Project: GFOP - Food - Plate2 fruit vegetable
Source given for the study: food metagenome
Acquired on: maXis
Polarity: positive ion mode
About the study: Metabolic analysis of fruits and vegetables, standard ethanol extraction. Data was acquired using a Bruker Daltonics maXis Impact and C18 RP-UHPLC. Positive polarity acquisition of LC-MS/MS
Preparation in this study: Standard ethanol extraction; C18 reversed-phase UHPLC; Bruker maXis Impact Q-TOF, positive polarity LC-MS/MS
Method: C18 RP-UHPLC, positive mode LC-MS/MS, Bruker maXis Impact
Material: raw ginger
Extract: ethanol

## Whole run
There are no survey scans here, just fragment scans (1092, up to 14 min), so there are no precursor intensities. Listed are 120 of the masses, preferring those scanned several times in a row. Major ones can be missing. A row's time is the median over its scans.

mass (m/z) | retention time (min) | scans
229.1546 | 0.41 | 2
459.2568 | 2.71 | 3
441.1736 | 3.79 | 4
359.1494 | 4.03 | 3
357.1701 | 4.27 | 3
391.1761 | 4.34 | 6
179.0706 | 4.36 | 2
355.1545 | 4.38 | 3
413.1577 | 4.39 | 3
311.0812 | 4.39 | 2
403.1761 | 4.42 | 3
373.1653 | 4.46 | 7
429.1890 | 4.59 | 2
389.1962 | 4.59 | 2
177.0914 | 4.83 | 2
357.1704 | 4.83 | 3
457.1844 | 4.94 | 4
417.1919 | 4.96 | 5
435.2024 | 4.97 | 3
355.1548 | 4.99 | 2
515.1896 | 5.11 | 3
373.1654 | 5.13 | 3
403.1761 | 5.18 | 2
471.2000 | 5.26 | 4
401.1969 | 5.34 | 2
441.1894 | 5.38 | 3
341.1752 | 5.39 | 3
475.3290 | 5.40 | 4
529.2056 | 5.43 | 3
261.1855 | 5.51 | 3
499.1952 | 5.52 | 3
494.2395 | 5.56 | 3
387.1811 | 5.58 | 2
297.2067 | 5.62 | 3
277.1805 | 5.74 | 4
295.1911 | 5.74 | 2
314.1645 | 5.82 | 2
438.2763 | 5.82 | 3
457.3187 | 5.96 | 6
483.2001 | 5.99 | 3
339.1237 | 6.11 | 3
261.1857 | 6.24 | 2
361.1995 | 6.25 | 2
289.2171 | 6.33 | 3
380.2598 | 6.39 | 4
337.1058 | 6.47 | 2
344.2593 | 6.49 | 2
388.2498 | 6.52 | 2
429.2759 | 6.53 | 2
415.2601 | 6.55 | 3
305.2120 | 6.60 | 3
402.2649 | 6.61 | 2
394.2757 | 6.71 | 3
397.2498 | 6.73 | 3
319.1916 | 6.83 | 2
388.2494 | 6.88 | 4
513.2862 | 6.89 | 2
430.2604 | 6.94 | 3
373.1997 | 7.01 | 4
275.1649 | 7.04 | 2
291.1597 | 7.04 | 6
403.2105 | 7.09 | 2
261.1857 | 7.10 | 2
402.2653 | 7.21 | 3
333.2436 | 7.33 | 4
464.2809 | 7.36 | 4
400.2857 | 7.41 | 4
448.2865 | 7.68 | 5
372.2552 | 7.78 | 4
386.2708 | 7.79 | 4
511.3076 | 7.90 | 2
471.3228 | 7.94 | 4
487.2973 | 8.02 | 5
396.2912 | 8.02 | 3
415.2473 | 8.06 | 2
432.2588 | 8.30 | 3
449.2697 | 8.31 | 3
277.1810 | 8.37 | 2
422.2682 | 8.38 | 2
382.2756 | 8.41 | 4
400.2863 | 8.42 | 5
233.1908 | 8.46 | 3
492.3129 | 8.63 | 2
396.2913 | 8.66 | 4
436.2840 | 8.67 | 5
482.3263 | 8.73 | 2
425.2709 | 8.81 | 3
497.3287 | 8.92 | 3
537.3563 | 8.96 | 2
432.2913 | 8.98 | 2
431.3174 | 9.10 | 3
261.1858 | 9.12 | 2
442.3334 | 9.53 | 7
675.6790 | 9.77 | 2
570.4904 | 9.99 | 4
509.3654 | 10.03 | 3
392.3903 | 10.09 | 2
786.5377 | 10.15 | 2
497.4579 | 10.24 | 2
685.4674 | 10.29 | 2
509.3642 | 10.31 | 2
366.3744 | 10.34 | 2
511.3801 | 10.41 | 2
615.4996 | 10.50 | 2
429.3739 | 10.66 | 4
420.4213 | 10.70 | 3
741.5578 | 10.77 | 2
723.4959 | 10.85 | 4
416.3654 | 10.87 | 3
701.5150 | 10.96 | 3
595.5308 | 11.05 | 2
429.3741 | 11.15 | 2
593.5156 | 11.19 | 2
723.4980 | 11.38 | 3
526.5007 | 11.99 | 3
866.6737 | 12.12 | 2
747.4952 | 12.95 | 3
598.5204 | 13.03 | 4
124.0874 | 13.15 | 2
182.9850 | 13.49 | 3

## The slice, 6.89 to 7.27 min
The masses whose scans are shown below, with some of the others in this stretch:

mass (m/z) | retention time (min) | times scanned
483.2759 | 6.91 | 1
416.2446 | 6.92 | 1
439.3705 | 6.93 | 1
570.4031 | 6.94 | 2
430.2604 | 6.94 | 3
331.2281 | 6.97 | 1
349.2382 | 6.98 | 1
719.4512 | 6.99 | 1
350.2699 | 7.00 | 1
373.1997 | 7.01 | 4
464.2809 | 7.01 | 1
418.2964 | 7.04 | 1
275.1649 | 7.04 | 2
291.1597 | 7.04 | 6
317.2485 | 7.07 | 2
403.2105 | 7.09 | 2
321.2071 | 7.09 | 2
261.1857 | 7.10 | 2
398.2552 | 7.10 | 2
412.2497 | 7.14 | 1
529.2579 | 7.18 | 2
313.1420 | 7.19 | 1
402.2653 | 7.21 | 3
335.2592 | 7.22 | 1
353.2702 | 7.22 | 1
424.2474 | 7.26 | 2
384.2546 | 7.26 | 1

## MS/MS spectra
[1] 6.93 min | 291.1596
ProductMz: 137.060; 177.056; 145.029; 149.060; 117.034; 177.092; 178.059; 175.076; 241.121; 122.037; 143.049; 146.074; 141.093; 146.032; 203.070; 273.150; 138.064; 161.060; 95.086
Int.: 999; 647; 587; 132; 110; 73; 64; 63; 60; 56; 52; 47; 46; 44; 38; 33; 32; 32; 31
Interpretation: Ion C17H23O4+, likely [M+H]+ of C17H22O4; structure open. (p = 0.89).
Structure candidates for C17H22O4 [M+H]+, most likely first: [6]-Dehydrogingerdione, CCCCCC(=O)CC(=O)C=Cc1ccc(O)c(OC)c1: 0.44; COc1cc(C=CC(=O)CC(=O)CC(C)(C)C)ccc1O: 0.05; something else: 0.51
Peaks: 177.092 C11H13O2+; 177.056 C10H9O3+; 175.076 C11H11O2+; 149.060 C9H9O2+; 145.029 C9H5O2+; 143.049 C10H7O+; 117.034 C8H5O+

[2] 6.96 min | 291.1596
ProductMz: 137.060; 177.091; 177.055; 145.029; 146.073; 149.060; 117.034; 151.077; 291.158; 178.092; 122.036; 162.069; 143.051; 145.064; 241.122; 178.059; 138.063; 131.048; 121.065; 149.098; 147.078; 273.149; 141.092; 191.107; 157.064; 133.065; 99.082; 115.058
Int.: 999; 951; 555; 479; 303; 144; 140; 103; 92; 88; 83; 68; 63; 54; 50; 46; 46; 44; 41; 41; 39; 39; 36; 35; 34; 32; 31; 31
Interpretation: Ion C17H23O4+, likely [M+H]+ of C17H22O4; structure open. (p = 0.87).
Structure candidates for C17H22O4 [M+H]+, most likely first: [6]-Dehydrogingerdione, CCCCCC(=O)CC(=O)C=Cc1ccc(O)c(OC)c1: 0.44; COc1cc(C=CC(=O)CC(=O)CC(C)(C)C)ccc1O: 0.05; something else: 0.51
Peaks: 291.158 C17H23O4+ precursor; 241.122 C16H17O2+; 177.091 C11H13O2+; 177.055 C10H9O3+; 149.060 C9H9O2+; 146.073 C10H10O+•; 145.029 C9H5O2+; 121.065 C8H9O+; 117.034 C8H5O+

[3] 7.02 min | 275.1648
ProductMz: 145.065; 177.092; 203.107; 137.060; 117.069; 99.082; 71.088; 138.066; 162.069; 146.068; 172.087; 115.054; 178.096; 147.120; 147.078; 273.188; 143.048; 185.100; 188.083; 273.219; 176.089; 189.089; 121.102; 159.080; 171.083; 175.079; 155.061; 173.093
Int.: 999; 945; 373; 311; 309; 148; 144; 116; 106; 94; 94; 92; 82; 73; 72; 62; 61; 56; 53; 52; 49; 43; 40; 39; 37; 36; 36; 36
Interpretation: Ion C17H23O3+, likely [M+H]+ of C17H22O3; structure open. (p = 0.81).
Peaks: 203.107 C13H15O2+ (C4H8O lost); 177.092 C11H13O2+ (C6H10O lost); 162.069 C10H10O2+•; 145.065 C10H9O+; 121.102 C9H13+; 117.069 C9H9+; 115.054 C9H7+; 99.082 C6H11O+

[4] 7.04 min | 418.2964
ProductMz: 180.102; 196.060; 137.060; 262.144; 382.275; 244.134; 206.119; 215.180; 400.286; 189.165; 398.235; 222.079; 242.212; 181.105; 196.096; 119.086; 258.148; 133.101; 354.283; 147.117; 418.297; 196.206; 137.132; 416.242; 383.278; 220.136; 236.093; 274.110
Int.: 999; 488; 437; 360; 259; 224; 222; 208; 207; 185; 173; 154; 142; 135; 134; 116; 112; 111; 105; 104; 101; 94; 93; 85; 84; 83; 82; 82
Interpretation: The ion is C25H40NO4+. (p = 1.00).
Peaks: 418.297 C25H40NO4+ precursor; 400.286 C25H38NO3+ (H2O lost); 382.275 C25H36NO2+ (2 H2O lost); 262.144 C15H20NO3+; 258.148 C16H20NO2+; 244.134 C15H18NO2+; 242.212 C14H28NO2+; 236.093 C12H14NO4+; 215.180 C16H23+; 206.119 C12H16NO2+; 196.060 C9H10NO4+; 189.165 C14H21+; 180.102 C10H14NO2+; 147.117 C11H15+; 137.132 C10H17+; 133.101 C10H13+; 119.086 C9H11+

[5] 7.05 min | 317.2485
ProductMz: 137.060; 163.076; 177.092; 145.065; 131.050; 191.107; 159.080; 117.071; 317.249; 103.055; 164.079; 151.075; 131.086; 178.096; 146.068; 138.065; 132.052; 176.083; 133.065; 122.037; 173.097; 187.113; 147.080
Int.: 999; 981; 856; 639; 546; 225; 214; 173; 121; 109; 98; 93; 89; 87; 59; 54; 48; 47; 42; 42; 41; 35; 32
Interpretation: The ion is C21H33O2+. (p = 1.00).
Structure candidates, most likely first: CCCCCCCCCC=CC(O)CCc1ccc(O)c(OC)c1 as [M+H-H2O]+ (in silico): 0.06; 1-(4-hydroxy-3-methoxyphenyl)tetradecane-3,5-diol, CCCCCCCCCC(O)CC(O)CCc1ccc(O)c(OC)c1 as [M+H-2H2O]+: 0.05; something else: 0.89
Peaks: 317.249 C21H33O2+ precursor; 191.107 C12H15O2+; 177.092 C11H13O2+; 173.097 C12H13O+; 163.076 C10H11O2+; 159.080 C11H11O+; 151.075 C9H11O2+; 145.065 C10H9O+; 133.065 C9H9O+; 131.086 C10H11+; 131.050 C9H7O+; 117.071 C9H9+; 103.055 C8H7+

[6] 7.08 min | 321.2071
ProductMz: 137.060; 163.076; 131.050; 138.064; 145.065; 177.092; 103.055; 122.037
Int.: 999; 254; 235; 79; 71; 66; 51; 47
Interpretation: The ion is C19H29O4+. (p = 1.00).
Peaks: 177.092 C11H13O2+; 163.076 C10H11O2+; 145.065 C10H9O+; 131.050 C9H7O+; 103.055 C8H7+

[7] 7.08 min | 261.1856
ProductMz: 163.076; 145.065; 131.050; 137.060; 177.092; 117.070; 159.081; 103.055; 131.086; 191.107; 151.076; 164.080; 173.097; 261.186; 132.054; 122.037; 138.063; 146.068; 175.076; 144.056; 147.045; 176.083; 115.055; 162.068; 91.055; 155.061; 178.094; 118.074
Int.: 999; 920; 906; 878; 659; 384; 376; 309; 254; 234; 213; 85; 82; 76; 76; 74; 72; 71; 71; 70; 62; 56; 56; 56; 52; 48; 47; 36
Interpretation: Tentatively Paradol, CCCCCCCC(=O)CCc1ccc(O)c(OC)c1 or a related isomer (C17H26O3, [M+H-H2O]+). (p = 0.52). Class: Phenols.
Structure candidates for C17H26O3 [M+H-H2O]+, most likely first: Paradol, CCCCCCCC(=O)CCc1ccc(O)c(OC)c1: 0.39; something else: 0.61
Peaks: 261.186 C17H25O2+ precursor; 191.107 C12H15O2+ (C5H10 lost); 177.092 C11H13O2+ (C6H12 lost); 175.076 C11H11O2+ (C6H14 lost); 173.097 C12H13O+ (C5H12O lost); 163.076 C10H11O2+ (C7H14 lost); 159.081 C11H11O+; 151.076 C9H11O2+; 147.045 C9H7O2+; 145.065 C10H9O+; 131.086 C10H11+; 131.050 C9H7O+; 117.070 C9H9+; 115.055 C9H7+; 103.055 C8H7+; 91.055 C7H7+

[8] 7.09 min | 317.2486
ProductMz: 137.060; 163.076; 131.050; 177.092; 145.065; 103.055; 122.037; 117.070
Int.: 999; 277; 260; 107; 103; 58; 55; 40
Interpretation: The ion is C21H33O2+. (p = 1.00).
Structure candidates, most likely first: CCCCCCCCCC=CC(O)CCc1ccc(O)c(OC)c1 as [M+H-H2O]+ (in silico): 0.06; 1-(4-hydroxy-3-methoxyphenyl)tetradecane-3,5-diol, CCCCCCCCCC(O)CC(O)CCc1ccc(O)c(OC)c1 as [M+H-2H2O]+: 0.05; something else: 0.89
Peaks: 177.092 C11H13O2+; 163.076 C10H11O2+; 145.065 C10H9O+; 131.050 C9H7O+; 103.055 C8H7+

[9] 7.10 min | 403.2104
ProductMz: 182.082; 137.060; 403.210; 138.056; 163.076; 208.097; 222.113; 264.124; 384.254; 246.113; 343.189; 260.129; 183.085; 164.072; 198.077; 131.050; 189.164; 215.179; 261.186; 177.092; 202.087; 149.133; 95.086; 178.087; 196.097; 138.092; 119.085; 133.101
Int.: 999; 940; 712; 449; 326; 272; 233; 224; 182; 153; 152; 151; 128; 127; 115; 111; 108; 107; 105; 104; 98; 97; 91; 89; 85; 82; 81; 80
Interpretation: The ion is C21H32NaO6+. A better scan would help confirm this.

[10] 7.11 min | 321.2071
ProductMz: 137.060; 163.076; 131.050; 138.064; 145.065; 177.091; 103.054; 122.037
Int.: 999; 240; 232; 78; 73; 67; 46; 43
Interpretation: The ion is C19H29O4+. (p = 1.00).
Peaks: 177.091 C11H13O2+; 163.076 C10H11O2+; 145.065 C10H9O+; 131.050 C9H7O+; 103.054 C8H7+

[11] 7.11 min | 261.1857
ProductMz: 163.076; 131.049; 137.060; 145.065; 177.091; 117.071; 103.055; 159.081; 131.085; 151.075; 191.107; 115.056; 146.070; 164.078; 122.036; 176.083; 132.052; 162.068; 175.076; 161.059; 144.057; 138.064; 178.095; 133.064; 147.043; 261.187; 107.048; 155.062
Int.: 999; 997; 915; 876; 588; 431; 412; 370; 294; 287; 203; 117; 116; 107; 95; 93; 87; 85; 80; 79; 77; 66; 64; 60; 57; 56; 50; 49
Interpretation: Tentatively Paradol, CCCCCCCC(=O)CCc1ccc(O)c(OC)c1 or a related isomer (C17H26O3, [M+H-H2O]+). (p = 0.52). Class: Phenols.
Structure candidates for C17H26O3 [M+H-H2O]+, most likely first: Paradol, CCCCCCCC(=O)CCc1ccc(O)c(OC)c1: 0.39; something else: 0.61
Peaks: 261.187 C17H25O2+ precursor; 191.107 C12H15O2+ (C5H10 lost); 177.091 C11H13O2+ (C6H12 lost); 175.076 C11H11O2+ (C6H14 lost); 163.076 C10H11O2+ (C7H14 lost); 161.059 C10H9O2+; 159.081 C11H11O+; 151.075 C9H11O2+; 145.065 C10H9O+; 133.064 C9H9O+; 131.085 C10H11+; 131.049 C9H7O+; 117.071 C9H9+; 103.055 C8H7+

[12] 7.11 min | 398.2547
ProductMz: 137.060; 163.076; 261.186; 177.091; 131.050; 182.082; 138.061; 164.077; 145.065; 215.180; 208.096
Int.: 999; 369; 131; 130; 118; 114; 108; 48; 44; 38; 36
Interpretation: Tentatively Diacetoxy-6-gingerdiol, CCCCCC(CC(CCc1ccc(O)c(OC)c1)OC(C)=O)OC(C)=O or a related isomer (C21H32O6, [M+NH4]+). (p = 0.63). Class: Fatty Acyls.
Peaks: 261.186 C17H25O2+; 182.082 C9H12NO3+; 177.091 C11H13O2+; 163.076 C10H11O2+; 145.065 C10H9O+; 131.050 C9H7O+

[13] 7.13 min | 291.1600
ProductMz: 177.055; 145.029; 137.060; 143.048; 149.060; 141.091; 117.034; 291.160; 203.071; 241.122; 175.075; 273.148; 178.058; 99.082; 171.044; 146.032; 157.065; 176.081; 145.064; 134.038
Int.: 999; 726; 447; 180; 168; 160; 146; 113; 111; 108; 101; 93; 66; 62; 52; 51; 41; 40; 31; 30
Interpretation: Likely 1-Dehydro-[6]-gingerdione, CCCCCC(O)=CC(=O)C=Cc1ccc(O)c(OC)c1 (C17H22O4, [M+H]+). (p = 0.74).
Structure candidates for C17H22O4 [M+H]+, most likely first: 1-Dehydro-[6]-gingerdione, CCCCCC(O)=CC(=O)C=Cc1ccc(O)c(OC)c1: 0.74; something else: 0.26
Peaks: 291.160 C17H23O4+ precursor; 273.148 C17H21O3+ (H2O lost); 241.122 C16H17O2+; 203.071 C12H11O3+ (C5H12O lost); 177.055 C10H9O3+ feruloyl acylium; 175.075 C11H11O2+; 157.065 C11H9O+; 149.060 C9H9O2+; 145.029 C9H5O2+; 141.091 C8H13O2+; 117.034 C8H5O+; 99.082 C6H11O+

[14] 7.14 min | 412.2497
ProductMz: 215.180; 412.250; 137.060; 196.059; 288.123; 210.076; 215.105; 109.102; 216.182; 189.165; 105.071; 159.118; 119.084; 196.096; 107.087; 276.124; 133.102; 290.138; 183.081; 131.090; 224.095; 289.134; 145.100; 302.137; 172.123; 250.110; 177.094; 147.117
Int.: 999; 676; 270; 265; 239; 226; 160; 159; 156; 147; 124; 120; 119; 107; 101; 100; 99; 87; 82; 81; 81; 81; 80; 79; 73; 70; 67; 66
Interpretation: Tentative composition C25H34NO4+. (p = 0.83).
Peaks: 412.250 C25H34NO4+ precursor; 290.138 C16H20NO4+; 288.123 C16H18NO4+; 276.124 C15H18NO4+; 215.180 C16H23+; 210.076 C10H12NO4+; 189.165 C14H21+; 183.081 C13H11O+; 147.117 C11H15+; 133.102 C10H13+; 109.102 C8H13+; 105.071 C8H9+

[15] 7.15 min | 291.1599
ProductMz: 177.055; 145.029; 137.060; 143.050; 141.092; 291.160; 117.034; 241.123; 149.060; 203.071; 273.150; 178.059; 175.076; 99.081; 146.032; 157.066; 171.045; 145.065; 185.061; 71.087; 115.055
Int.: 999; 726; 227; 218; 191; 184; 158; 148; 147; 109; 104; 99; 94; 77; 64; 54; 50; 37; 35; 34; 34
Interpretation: Likely 1-Dehydro-[6]-gingerdione, CCCCCC(O)=CC(=O)C=Cc1ccc(O)c(OC)c1 (C17H22O4, [M+H]+). (p = 0.74).
Structure candidates for C17H22O4 [M+H]+, most likely first: 1-Dehydro-[6]-gingerdione, CCCCCC(O)=CC(=O)C=Cc1ccc(O)c(OC)c1: 0.74; something else: 0.26
Peaks: 291.160 C17H23O4+ precursor; 273.150 C17H21O3+ (H2O lost); 241.123 C16H17O2+; 203.071 C12H11O3+ (C5H12O lost); 177.055 C10H9O3+ feruloyl acylium; 175.076 C11H11O2+; 157.066 C11H9O+; 149.060 C9H9O2+; 145.029 C9H5O2+; 143.050 C10H7O+; 141.092 C8H13O2+; 117.034 C8H5O+; 99.081 C6H11O+

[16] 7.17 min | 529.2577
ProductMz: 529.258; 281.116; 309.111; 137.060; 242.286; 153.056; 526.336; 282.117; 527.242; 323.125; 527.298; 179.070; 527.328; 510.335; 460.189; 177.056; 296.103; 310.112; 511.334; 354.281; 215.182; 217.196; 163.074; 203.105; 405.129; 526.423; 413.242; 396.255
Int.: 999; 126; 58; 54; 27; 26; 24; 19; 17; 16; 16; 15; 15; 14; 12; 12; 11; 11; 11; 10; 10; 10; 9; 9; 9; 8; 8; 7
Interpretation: Tentative composition C31H38NaO6+. (p = 0.60).
Peaks: 529.258 C31H38NaO6+ precursor; 323.125 C18H20NaO4+; 309.111 C17H18NaO4+; 281.116 C16H18NaO3+; 217.196 C16H25+; 203.105 C11H16NaO2+; 179.070 C10H11O3+; 177.056 C10H9O3+; 163.074 C8H12NaO2+; 153.056 C8H9O3+

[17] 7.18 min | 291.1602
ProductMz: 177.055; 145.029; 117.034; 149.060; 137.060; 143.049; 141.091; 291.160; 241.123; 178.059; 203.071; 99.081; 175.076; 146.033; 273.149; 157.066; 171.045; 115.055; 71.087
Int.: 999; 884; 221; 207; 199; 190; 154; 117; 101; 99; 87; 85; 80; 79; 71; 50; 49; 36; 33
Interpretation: Likely 1-Dehydro-[6]-gingerdione, CCCCCC(O)=CC(=O)C=Cc1ccc(O)c(OC)c1 (C17H22O4, [M+H]+). (p = 0.74).
Structure candidates for C17H22O4 [M+H]+, most likely first: 1-Dehydro-[6]-gingerdione, CCCCCC(O)=CC(=O)C=Cc1ccc(O)c(OC)c1: 0.74; something else: 0.26
Peaks: 291.160 C17H23O4+ precursor; 273.149 C17H21O3+ (H2O lost); 241.123 C16H17O2+; 203.071 C12H11O3+ (C5H12O lost); 177.055 C10H9O3+ feruloyl acylium; 175.076 C11H11O2+; 157.066 C11H9O+; 149.060 C9H9O2+; 145.029 C9H5O2+; 143.049 C10H7O+; 141.091 C8H13O2+; 117.034 C8H5O+; 99.081 C6H11O+

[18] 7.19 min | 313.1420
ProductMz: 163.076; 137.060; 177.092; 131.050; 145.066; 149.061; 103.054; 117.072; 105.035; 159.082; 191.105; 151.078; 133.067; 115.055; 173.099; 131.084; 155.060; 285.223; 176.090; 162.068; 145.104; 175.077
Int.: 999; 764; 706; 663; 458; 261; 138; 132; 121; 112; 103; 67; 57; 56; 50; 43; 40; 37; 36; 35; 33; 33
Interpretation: [M+Na]+ of C17H22O4; best candidate, uncertain: 1-Dehydro-[6]-gingerdione, CCCCCC(O)=CC(=O)C=Cc1ccc(O)c(OC)c1. This ion alone may not settle the call. (p = 0.69).
Peaks: 191.105 C10H16NaO2+; 177.092 C11H13O2+; 163.076 C10H11O2+; 149.061 C9H9O2+; 145.066 C10H9O+; 131.050 C9H7O+; 115.055 C9H7+; 103.054 C8H7+

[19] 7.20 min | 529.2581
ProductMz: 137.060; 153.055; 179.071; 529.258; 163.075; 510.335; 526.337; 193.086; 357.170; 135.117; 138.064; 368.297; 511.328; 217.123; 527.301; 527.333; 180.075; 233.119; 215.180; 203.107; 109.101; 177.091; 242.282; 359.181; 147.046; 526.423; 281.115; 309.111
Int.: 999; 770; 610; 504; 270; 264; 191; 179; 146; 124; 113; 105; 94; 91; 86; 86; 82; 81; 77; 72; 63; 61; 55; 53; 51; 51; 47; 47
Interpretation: Fragments with one fitting formula: 135.117 C10H15+, 109.101 C8H13+. No formula scored well. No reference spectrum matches.

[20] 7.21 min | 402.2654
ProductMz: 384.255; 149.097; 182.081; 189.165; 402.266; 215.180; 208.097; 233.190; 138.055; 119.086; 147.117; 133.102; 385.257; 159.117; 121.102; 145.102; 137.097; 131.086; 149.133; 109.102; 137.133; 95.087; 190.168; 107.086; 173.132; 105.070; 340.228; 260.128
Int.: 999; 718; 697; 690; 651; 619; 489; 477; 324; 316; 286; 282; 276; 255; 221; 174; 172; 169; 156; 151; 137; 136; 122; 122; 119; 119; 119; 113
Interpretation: Ion C24H36NO4+, likely [M+H]+ of C24H35NO4; structure open. (p = 0.84).
Structure candidates for C24H35NO4 [M+H]+, most likely first: CCCC=CC1C=CC2CC(C)CCC2C1(C)C(O)=C1C(=O)NC(C(C)O)C1=O: 0.16; CC=CC1C(C)=CC2CC(C)CCC2C1(C)C(O)=C1C(=O)C(C(C)O)N(C)C1=O: 0.07; CC=CC1C(C)=CC2CC(C)CCC2C1(C)CC(O)=C1C(=O)C(CO)N(C)C1=O: 0.05; something else: 0.72
Peaks: 402.266 C24H36NO4+ precursor; 384.255 C24H34NO3+ (H2O lost); 340.228 C22H30NO2+ (C2H6O2 lost); 260.128 C15H18NO3+; 233.190 C16H25O+; 215.180 C16H23+; 208.097 C11H14NO3+; 189.165 C14H21+; 182.081 C9H12NO3+; 173.132 C13H17+; 159.117 C12H15+; 149.133 C11H17+; 149.097 C10H13O+; 147.117 C11H15+; 145.102 C11H13+; 138.055 C7H8NO2+; 137.133 C10H17+; 137.097 C9H13O+; 133.102 C10H13+; 131.086 C10H11+; 121.102 C9H13+; 119.086 C9H11+; 109.102 C8H13+; 107.086 C8H11+; 105.070 C8H9+; 95.087 C7H11+

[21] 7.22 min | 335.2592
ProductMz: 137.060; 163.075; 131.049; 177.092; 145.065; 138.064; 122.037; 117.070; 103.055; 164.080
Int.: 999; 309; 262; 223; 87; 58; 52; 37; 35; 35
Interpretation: The ion is C21H35O3+. (p = 0.99). Class: Phenols.
Peaks: 177.092 C11H13O2+; 163.075 C10H11O2+; 145.065 C10H9O+; 131.049 C9H7O+

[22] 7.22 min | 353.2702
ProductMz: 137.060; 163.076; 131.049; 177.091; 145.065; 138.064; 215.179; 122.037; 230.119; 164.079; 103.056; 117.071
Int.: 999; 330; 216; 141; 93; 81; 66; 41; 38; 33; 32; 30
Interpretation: Tentatively 1-(4-hydroxy-3-methoxyphenyl)tetradecane-3,5-diol, CCCCCCCCCC(O)CC(O)CCc1ccc(O)c(OC)c1 or a related isomer (C21H36O4, [M+H]+). (p = 0.50). Class: Phenols.
Structure candidates for C21H36O4 [M+H]+, most likely first: 1-(4-hydroxy-3-methoxyphenyl)tetradecane-3,5-diol, CCCCCCCCCC(O)CC(O)CCc1ccc(O)c(OC)c1: 0.10; 1-(3-hydroxy-4-methoxyphenyl)tetradecane-3,5-diol, CCCCCCCCCC(O)CC(O)CCc1ccc(OC)c(O)c1: 0.03; something else: 0.87
Peaks: 177.091 C11H13O2+; 163.076 C10H11O2+; 145.065 C10H9O+; 131.049 C9H7O+

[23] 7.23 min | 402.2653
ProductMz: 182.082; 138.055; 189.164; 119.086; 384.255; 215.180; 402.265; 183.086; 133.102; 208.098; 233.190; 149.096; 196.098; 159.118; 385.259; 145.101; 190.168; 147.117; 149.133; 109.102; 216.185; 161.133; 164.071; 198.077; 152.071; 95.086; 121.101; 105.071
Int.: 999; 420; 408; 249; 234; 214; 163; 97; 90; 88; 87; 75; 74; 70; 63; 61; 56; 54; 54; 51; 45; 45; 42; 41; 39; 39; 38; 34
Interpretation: Ion C24H36NO4+, likely [M+H]+ of C24H35NO4; structure open. (p = 0.90).
Peaks: 402.265 C24H36NO4+ precursor; 384.255 C24H34NO3+ (H2O lost); 233.190 C16H25O+; 215.180 C16H23+; 208.098 C11H14NO3+; 198.077 C9H12NO4+; 196.098 C10H14NO3+; 189.164 C14H21+; 182.082 C9H12NO3+; 164.071 C9H10NO2+; 161.133 C12H17+; 159.118 C12H15+; 149.133 C11H17+; 149.096 C10H13O+; 147.117 C11H15+; 145.101 C11H13+; 138.055 C7H8NO2+; 133.102 C10H13+; 119.086 C9H11+; 109.102 C8H13+

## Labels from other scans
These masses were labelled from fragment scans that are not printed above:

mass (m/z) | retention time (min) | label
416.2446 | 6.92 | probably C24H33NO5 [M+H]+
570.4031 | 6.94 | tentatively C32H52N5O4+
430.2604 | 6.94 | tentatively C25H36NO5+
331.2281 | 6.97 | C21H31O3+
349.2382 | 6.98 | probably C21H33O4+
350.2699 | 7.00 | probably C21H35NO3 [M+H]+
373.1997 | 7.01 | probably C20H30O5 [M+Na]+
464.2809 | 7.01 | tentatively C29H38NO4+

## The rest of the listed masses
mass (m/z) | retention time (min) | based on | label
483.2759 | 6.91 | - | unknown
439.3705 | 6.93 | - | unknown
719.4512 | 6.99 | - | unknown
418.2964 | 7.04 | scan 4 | C25H40NO4+
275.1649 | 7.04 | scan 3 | probably C17H22O3 [M+H]+
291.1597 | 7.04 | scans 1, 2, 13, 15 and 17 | likely 1-Dehydro-[6]-gingerdione, C17H22O4 [M+H]+
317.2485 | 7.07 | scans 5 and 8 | C21H33O2+
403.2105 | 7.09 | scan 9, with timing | probably [M+Na]+ of the molecule that gives 398.2552 (tentatively Diacetoxy-6-gingerdiol or an isomer)
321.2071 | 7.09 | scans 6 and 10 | C19H29O4+
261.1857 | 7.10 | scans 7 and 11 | tentatively Paradol or an isomer, C17H26O3 [M+H-H2O]+
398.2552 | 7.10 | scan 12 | tentatively Diacetoxy-6-gingerdiol or an isomer, C21H32O6 [M+NH4]+
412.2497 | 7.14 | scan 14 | tentatively C25H34NO4+
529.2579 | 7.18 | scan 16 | tentatively C31H38NaO6+
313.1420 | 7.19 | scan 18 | tentatively 1-Dehydro-[6]-gingerdione, C17H22O4 [M+Na]+
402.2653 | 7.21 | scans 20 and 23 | probably C24H35NO4 [M+H]+
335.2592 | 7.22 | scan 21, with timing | probably [M+H-H2O]+ of the molecule that gives 353.2702 (C21H36O4)
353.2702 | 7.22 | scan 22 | tentatively 1-(4-hydroxy-3-methoxyphenyl)tetradecane-3,5-diol or an isomer, C21H36O4 [M+H]+
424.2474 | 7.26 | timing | probably [M+Na]+ of the molecule that gives 402.2653 (C24H35NO4)
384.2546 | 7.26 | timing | probably [M+H-H2O]+ of the molecule that gives 402.2653 (C24H35NO4)

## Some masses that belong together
- At 7.10 min, 2 masses probably come from one molecule, tentatively Diacetoxy-6-gingerdiol or an isomer (C21H32O6): 398.2552 [M+NH4]+ and 403.2105 [M+Na]+.
- At 7.21 min, 3 masses probably come from one molecule, C24H35NO4: 402.2653 [M+H]+, 424.2474 [M+Na]+ and 384.2546 [M+H-H2O]+.
- At 7.22 min, 2 masses probably come from one molecule, tentatively 1-(4-hydroxy-3-methoxyphenyl)tetradecane-3,5-diol or an isomer (C21H36O4): 353.2702 [M+H]+ and 335.2592 [M+H-H2O]+.